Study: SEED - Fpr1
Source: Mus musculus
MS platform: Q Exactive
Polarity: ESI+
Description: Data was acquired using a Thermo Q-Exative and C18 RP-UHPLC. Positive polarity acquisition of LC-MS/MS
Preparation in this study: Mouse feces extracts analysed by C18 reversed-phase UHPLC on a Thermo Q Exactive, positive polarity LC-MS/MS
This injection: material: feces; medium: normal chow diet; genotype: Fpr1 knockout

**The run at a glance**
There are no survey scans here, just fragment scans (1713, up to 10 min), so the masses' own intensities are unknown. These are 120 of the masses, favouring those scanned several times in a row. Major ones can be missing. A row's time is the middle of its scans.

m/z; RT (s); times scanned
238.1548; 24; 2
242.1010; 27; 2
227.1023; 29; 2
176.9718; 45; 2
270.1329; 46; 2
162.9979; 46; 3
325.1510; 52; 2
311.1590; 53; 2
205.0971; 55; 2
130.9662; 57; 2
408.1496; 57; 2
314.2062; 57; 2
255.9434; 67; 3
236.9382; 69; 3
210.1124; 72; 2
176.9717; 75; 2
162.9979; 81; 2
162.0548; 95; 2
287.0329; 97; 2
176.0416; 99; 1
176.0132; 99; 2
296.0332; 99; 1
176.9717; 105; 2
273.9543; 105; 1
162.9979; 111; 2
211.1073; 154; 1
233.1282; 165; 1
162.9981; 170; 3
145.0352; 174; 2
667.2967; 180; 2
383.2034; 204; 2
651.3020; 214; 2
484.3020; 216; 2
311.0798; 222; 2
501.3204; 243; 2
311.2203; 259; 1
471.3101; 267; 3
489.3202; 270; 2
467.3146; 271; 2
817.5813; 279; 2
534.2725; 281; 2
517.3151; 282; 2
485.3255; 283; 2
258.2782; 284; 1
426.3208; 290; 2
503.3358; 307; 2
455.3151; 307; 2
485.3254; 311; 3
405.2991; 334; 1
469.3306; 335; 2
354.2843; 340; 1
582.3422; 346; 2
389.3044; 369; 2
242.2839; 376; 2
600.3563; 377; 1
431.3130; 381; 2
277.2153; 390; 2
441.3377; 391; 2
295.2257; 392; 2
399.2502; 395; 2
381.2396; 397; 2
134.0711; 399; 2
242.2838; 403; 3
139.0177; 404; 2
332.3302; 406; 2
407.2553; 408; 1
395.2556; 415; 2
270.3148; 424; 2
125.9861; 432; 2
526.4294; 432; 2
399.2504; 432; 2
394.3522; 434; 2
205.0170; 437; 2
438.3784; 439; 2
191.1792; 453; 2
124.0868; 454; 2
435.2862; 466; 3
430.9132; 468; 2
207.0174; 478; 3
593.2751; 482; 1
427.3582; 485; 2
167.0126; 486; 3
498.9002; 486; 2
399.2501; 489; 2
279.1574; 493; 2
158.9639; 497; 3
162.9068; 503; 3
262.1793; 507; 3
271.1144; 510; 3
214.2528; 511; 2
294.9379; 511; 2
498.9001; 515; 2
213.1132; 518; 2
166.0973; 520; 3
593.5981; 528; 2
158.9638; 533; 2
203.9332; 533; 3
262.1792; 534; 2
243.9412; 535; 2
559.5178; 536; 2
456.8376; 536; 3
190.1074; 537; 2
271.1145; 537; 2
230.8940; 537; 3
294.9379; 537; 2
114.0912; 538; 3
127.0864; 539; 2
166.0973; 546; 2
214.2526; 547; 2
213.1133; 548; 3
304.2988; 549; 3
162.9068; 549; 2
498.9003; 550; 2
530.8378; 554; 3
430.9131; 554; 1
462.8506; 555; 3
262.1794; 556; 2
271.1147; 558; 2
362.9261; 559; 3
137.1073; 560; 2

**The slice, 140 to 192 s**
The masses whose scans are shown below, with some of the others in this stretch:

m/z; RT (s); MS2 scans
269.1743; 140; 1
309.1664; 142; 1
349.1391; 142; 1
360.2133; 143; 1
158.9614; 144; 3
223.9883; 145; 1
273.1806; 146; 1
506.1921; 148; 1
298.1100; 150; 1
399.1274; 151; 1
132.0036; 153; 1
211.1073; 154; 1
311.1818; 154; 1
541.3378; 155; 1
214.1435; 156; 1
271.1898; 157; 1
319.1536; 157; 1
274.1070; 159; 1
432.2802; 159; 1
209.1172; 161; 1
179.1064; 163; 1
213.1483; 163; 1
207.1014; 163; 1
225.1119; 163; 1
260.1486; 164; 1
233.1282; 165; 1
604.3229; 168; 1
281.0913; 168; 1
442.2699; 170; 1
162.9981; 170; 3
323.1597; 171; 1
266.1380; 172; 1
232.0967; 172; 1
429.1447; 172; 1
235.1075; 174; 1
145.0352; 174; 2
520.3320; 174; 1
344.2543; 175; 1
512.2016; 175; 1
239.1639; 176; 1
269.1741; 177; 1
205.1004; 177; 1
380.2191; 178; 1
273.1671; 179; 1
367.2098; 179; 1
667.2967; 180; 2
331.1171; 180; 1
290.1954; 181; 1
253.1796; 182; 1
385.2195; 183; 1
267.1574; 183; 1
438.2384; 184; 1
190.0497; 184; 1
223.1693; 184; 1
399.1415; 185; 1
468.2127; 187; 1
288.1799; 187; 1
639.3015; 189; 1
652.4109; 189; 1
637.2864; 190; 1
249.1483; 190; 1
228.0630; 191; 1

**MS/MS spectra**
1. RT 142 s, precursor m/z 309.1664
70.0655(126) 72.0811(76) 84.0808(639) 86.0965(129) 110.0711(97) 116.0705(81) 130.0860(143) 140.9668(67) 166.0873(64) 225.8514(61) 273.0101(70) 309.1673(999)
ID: Small ions: 130.0860 C6H12NO2+, 110.0711 C5H8N3+, 86.0965 C5H12N+, 84.0808 C5H10N+, 70.0655 C4H8N+. Commonly read as 110.0711 (histidine immonium), 86.0965 (leucine or isoleucine immonium), 84.0808 (lysine or pipecolate immonium), though other structures fit. Ranked ion formulas (unconfirmed): C13H21N6O3+, score 0.28; C13H29N2O2S2+, score 0.10. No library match.

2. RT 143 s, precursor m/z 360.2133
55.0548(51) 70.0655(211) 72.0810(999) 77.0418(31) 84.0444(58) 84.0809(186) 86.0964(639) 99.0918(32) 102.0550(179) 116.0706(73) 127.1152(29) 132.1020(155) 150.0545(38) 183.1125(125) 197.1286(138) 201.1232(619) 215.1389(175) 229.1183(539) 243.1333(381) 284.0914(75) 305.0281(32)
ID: Likely formula C16H29N3O6 ([M+H]+, ion C16H30N3O6+). A better scan would help confirm this. Confidence 0.84.

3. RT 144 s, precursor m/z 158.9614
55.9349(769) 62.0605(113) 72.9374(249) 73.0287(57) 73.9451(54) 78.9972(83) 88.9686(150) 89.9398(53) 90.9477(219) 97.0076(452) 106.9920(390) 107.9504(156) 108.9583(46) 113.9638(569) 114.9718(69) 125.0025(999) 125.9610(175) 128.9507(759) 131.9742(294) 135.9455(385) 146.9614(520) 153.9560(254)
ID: Likely salt cluster ion. Confidence 0.80.

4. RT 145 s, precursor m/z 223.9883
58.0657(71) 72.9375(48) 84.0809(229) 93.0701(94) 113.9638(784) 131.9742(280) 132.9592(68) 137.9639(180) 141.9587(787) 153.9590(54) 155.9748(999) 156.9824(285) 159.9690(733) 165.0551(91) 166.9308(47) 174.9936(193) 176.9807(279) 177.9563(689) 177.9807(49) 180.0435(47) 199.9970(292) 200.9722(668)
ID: Likely inorganic or metal-containing ion. Confidence 0.80.

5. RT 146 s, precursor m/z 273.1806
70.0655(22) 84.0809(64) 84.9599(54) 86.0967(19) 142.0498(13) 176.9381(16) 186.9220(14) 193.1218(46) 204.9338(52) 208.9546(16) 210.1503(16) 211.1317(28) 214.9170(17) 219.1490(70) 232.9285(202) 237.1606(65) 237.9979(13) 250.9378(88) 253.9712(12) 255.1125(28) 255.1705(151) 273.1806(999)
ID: Neutral losses: H2O to 255.1705, 2 H2O to 237.1606, 3 H2O to 219.1490. Ion formula probably C13H25N2O4+. A better scan would help confirm this.

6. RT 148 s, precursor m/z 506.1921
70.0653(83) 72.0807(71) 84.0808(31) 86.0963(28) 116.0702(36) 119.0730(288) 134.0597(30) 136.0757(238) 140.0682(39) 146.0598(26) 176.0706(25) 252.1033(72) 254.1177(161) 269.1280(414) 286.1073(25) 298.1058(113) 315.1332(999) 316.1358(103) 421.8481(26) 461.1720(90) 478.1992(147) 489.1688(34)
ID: Neutral losses: CO to 478.1992. Fragment formulas: 315.1332 C17H19N2O4+, 269.1280 C16H17N2O2+. Ion formula probably C27H28N3O7+. Confidence 0.76. Class: Carboxylic acids and derivatives.
Candidates for C27H27N3O7 [M+H]+, with the chance of each: 12% NC1Cc2ccc(O)c(c2)Oc2ccc(cc2)CC(C(=O)O)NC(=O)C(Cc2ccc(O)cc2)NC1=O (in silico); 88% other

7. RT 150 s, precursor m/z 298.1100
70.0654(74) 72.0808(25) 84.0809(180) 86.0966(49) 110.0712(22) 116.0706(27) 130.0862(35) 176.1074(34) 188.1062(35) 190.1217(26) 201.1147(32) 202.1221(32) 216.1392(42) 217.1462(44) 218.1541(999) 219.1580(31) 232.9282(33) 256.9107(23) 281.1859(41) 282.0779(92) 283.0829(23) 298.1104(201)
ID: Neutral losses: SO3 to 218.1541. Ranked ion formulas (unconfirmed): C14H20NO4S+, score 0.70. If right, neutral C14H19NO4S, [M+H]+. Under C14H20NO4S+: fragment formulas: 218.1541 C14H20NO+, 86.0966 C5H12N+, 84.0809 C5H10N+, 70.0654 C4H8N+. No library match.

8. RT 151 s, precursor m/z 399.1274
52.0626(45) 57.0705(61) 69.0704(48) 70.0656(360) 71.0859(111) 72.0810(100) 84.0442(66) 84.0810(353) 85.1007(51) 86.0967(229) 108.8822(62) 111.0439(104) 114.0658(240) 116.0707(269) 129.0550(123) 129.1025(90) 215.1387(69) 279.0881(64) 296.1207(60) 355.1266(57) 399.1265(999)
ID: Tentatively Riboflavin, Cc1cc2nc3c(=O)[nH]c(=O)nc-3n(CC(O)C(O)C(O)CO)c2cc1C (C17H20N4O6, [M+Na]+). Confidence 0.62. Class: Pteridines and derivatives. This ion alone may not settle the call.

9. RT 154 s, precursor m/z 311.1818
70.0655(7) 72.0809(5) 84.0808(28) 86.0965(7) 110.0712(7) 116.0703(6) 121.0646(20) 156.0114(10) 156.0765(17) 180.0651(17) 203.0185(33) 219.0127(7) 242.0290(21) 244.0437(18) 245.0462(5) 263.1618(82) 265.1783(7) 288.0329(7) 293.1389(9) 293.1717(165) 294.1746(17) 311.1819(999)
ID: Neutral losses: H2O to 293.1717. Small ions: 156.0765 C6H10N3O2+, 84.0808 C5H10N+. Commonly read as 84.0808 (lysine or pipecolate immonium), though other structures fit. Ranked ion formulas (unconfirmed): C13H23N6O3+, score 0.77. If right, neutral C13H22N6O3, [M+H]+. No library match.

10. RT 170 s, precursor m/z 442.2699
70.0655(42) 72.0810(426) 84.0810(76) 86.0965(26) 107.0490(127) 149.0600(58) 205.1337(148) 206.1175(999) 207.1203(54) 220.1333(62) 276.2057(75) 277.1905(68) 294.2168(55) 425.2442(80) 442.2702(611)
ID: Fragment formulas: 206.1175 C12H16NO2+, 205.1337 C12H17N2O+, 72.0810 C4H10N+. Likely formula C25H35N3O4 ([M+H]+, ion C25H36N3O4+). Confidence 0.96. Class: Phenols.
Candidates for C25H35N3O4 [M+H]+, with the chance of each: 17% NCCCCN(CCCNC(=O)CCc1ccc(O)cc1)C(=O)CCc1ccc(O)cc1 (in silico); 3% O=C(CCc1ccc(O)cc1)NCCCCNCCCNC(=O)CCc1ccc(O)cc1 (in silico); 80% other

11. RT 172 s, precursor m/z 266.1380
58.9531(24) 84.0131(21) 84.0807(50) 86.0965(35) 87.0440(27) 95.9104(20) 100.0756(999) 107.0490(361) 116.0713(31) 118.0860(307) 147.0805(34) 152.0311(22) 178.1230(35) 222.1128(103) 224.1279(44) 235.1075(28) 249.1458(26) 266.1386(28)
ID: Composition C14H20NO4+; not identified further. Confidence 1.00.

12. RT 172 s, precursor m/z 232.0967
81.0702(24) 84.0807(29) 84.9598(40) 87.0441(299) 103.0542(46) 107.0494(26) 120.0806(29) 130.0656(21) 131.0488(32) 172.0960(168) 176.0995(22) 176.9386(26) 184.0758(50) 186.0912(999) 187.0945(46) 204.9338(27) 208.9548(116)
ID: Assigned ions: 186.0912 C12H12NO+, 184.0758 C12H10NO+, 87.0441 C4H7O2+. Composition C13H14NO3+; not identified further. Confidence 0.97.
Candidates for C13H13NO3 [M+H]+, with the chance of each: 16% 2-(furan-2-ylamino)-3-phenylpropanoic acid, O=C(O)C(Cc1ccccc1)Nc1ccco1; 13% O=C(O)C(Cc1ccccc1)N1CC=CC1=O (in silico); 9% 2-(but-3-ynoylamino)-3-phenylpropanoic acid, C#CCC(=O)NC(Cc1ccccc1)C(=O)O; 3% O=C(O)C1CCC(=O)N1C=Cc1ccccc1 (in silico); 59% other

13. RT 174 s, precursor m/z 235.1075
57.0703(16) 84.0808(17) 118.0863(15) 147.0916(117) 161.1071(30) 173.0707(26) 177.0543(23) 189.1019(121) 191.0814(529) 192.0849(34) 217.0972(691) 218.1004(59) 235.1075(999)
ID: Assigned product ions: 217.0972 C12H13N2O2+, 191.0814 C10H11N2O2+, 189.1019 C11H13N2O+, 147.0916 C9H11N2+. Composition C12H15N2O3+; not identified further. Confidence 1.00.

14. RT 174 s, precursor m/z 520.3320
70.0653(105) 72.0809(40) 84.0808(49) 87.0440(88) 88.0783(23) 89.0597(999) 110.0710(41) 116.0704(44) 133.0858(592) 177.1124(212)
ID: Assigned product ions: 133.0858 C6H13O3+, 89.0597 C4H9O2+. [M+NH4]+ of C22H46O12: undecaethylene glycol, OCCOCCOCCOCCOCCOCCOCCOCCOCCOCCOCCO. Confidence 0.94. Class: Organooxygen compounds.
Candidates for C22H46O12 [M+NH4]+, with the chance of each: 94% undecaethylene glycol, OCCOCCOCCOCCOCCOCCOCCOCCOCCOCCOCCO; 6% other

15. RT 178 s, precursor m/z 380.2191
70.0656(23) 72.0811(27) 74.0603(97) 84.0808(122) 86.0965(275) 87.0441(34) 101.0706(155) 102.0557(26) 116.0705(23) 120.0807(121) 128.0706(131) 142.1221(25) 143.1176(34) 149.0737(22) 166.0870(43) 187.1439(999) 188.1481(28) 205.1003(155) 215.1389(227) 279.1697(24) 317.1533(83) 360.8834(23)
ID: Assigned product ions: 215.1389 C10H19N2O3+, 187.1439 C9H19N2O2+, 86.0965 C5H12N+. Likely formula C19H29N3O5 ([M+H]+, ion C19H30N3O5+). Confidence 0.97. Class: Polypeptides.
Candidates for C19H29N3O5 [M+H]+, with the chance of each: 44% Thr-Ile-Phe, CCC(C)C(NC(=O)C(N)C(C)O)C(=O)NC(Cc1ccccc1)C(=O)O; 7% Thr-Leu-Phe, CC(C)CC(NC(=O)C(N)C(C)O)C(=O)NC(Cc1ccccc1)C(=O)O; 49% other

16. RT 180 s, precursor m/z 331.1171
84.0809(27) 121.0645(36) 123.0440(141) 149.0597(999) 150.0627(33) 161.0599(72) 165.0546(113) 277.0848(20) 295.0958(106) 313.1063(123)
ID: Peaks explained: 313.1063 C18H17O5+, 165.0546 C9H9O3+, 149.0597 C9H9O2+, 123.0440 C7H7O2+. Likely formula C18H18O6 ([M+H]+, ion C18H19O6+). Confidence 0.99. Class: Furanoid lignans.
Candidates for C18H18O6 [M+H]+, with the chance of each: 13% 3,4-bis[(3,4-dihydroxyphenyl)methyl]oxolan-2-one, O=C1OCC(Cc2ccc(O)c(O)c2)C1Cc1ccc(O)c(O)c1; 6% O=C1OCC(Cc2cc(O)cc(O)c2)C1Cc1cc(O)cc(O)c1 (in silico); 81% other

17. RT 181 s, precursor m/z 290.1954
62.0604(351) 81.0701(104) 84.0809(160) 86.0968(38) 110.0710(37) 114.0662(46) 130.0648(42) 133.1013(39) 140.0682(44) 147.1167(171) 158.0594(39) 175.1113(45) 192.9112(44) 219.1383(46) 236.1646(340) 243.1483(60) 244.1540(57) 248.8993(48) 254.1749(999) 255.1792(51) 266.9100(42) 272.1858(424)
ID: Fragments: 272.1858 C14H26NO4+, 254.1749 C14H24NO3+, 236.1646 C14H22NO2+, 62.0604 C2H8NO+. Likely formula C14H27NO5 ([M+H]+, ion C14H28NO5+). Confidence 0.96.

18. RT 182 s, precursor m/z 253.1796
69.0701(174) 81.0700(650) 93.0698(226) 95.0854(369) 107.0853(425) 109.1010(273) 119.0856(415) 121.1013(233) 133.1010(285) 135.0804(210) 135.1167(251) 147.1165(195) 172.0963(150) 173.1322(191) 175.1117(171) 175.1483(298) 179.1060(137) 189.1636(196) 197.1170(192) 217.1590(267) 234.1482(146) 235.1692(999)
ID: Fragments: 235.1692 C15H23O2+, 119.0856 C9H11+, 107.0853 C8H11+, 81.0700 C6H9+. Likely formula C15H24O3 ([M+H]+, ion C15H25O3+). Confidence 0.72.

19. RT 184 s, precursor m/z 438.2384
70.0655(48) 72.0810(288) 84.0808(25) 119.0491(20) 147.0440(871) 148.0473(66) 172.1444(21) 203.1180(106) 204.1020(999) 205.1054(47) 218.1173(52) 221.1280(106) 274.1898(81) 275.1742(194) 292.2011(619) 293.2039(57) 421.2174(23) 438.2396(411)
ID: Neutral losses: C9H6O2 (a coumaroyl unit) to 292.2011. Characteristic ions: 147.0440 coumaroyl acylium. [M+H]+ of C25H31N3O4. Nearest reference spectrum Dicoumaroyl Spermidine, C(=CC(=O)NCCCNCCCCNC(=O)C=Cc1ccc(O)cc1)c1ccc(O)cc1; the fit is partial, so an isomer is as likely. Compound class: Benzenoids / Benzene and substituted derivatives.

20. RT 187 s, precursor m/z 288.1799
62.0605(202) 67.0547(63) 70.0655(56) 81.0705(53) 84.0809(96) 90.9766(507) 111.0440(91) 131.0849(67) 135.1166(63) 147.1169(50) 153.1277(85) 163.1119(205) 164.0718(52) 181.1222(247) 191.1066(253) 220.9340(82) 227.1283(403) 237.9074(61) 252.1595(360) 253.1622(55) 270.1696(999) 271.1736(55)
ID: Assigned product ions: 270.1696 C14H24NO4+, 252.1595 C14H22NO3+, 227.1283 C12H19O4+, 191.1066 C12H15O2+, 181.1222 C11H17O2+, 163.1119 C11H15O+. Likely formula C14H25NO5 ([M+H]+, ion C14H26NO5+). Confidence 0.93.
Candidates for C14H25NO5 [M+H]+, with the chance of each: 11% O=C(O)CCCCCCCC(=O)CCC(=O)NCCO; 89% other

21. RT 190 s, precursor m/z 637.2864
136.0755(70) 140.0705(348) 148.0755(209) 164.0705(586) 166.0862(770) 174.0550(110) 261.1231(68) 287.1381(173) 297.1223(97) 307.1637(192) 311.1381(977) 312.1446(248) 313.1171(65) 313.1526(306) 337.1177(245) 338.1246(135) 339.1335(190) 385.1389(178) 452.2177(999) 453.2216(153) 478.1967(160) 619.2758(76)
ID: Likely formula C33H40N4O9 ([M+H]+, ion C33H41N4O9+). Confidence 0.91.
Candidates for C33H40N4O9 [M+H]+, with the chance of each: 6% CC1=C(CCC(=O)O)C(=Cc2[nH]c(CC3NC(=O)C(C(O)CO)=C3C)c(C)c2CCC(=O)O)N=C1C=C1NC(=O)C(C)=C1CCO (in silico); 4% Cc1c(C=O)[nH]c(Cc2[nH]c3c(c2C)C(=O)C(C(=O)O)C3c2[nH]c(CC3NC(=O)C(CO)C3C)c(C)c2CCC(=O)O)c1CCO (in silico); 90% other

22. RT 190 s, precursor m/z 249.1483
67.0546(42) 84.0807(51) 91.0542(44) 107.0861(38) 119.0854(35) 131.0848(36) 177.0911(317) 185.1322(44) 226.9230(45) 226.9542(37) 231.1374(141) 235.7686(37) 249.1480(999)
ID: Fragments: 231.1374 C15H19O2+, 185.1322 C14H17+, 177.0911 C11H13O2+, 107.0861 C8H11+, 91.0542 C7H7+, 67.0546 C5H7+. Level 4: C15H21O3+.

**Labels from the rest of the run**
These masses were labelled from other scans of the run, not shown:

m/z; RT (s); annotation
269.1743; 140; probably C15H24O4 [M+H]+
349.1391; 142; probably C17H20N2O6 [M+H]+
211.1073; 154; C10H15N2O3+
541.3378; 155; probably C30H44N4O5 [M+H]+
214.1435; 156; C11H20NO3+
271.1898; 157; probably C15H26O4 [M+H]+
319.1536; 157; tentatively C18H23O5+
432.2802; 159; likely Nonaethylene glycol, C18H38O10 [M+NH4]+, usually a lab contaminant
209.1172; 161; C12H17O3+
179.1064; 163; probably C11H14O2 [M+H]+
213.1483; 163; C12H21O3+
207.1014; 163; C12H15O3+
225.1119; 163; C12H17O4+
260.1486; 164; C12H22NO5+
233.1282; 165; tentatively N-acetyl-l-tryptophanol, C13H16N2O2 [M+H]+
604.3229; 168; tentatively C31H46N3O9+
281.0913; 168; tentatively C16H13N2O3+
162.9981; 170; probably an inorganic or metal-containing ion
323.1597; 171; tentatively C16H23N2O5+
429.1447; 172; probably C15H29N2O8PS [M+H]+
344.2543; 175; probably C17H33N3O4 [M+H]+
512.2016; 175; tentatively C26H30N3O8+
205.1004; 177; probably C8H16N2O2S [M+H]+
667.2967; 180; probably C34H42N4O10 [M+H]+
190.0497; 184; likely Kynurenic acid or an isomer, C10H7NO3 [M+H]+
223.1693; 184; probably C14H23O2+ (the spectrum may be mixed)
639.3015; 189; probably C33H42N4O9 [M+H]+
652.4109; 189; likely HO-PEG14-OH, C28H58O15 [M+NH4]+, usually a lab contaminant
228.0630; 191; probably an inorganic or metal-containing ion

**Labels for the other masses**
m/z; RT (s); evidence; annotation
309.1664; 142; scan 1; no label
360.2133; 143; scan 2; probably C16H29N3O6 [M+H]+
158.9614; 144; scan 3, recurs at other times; probably a salt cluster ion (perhaps background, or a peak's tail)
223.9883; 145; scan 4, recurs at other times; probably an inorganic or metal-containing ion (perhaps background, or a peak's tail)
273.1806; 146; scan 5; tentatively C13H25N2O4+
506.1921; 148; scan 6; tentatively C27H28N3O7+
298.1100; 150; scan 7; no label
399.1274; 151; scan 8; tentatively Riboflavin, C17H20N4O6 [M+Na]+
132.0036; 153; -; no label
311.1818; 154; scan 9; no label
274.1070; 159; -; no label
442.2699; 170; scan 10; probably C25H35N3O4 [M+H]+
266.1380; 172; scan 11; C14H20NO4+
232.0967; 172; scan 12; C13H14NO3+
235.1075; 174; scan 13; C12H15N2O3+
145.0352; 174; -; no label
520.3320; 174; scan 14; undecaethylene glycol, C22H46O12 [M+NH4]+, usually a lab contaminant
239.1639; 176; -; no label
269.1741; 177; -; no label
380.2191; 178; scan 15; probably C19H29N3O5 [M+H]+
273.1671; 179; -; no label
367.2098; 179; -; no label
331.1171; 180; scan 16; probably C18H18O6 [M+H]+
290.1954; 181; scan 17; probably C14H27NO5 [M+H]+
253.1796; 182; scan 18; probably C15H24O3 [M+H]+
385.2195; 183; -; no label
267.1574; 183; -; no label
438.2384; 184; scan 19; tentatively Dicoumaroyl Spermidine or an isomer, C25H31N3O4 [M+H]+
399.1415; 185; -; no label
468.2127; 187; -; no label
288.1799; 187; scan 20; probably C14H25NO5 [M+H]+
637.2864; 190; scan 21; probably C33H40N4O9 [M+H]+
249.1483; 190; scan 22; C15H21O3+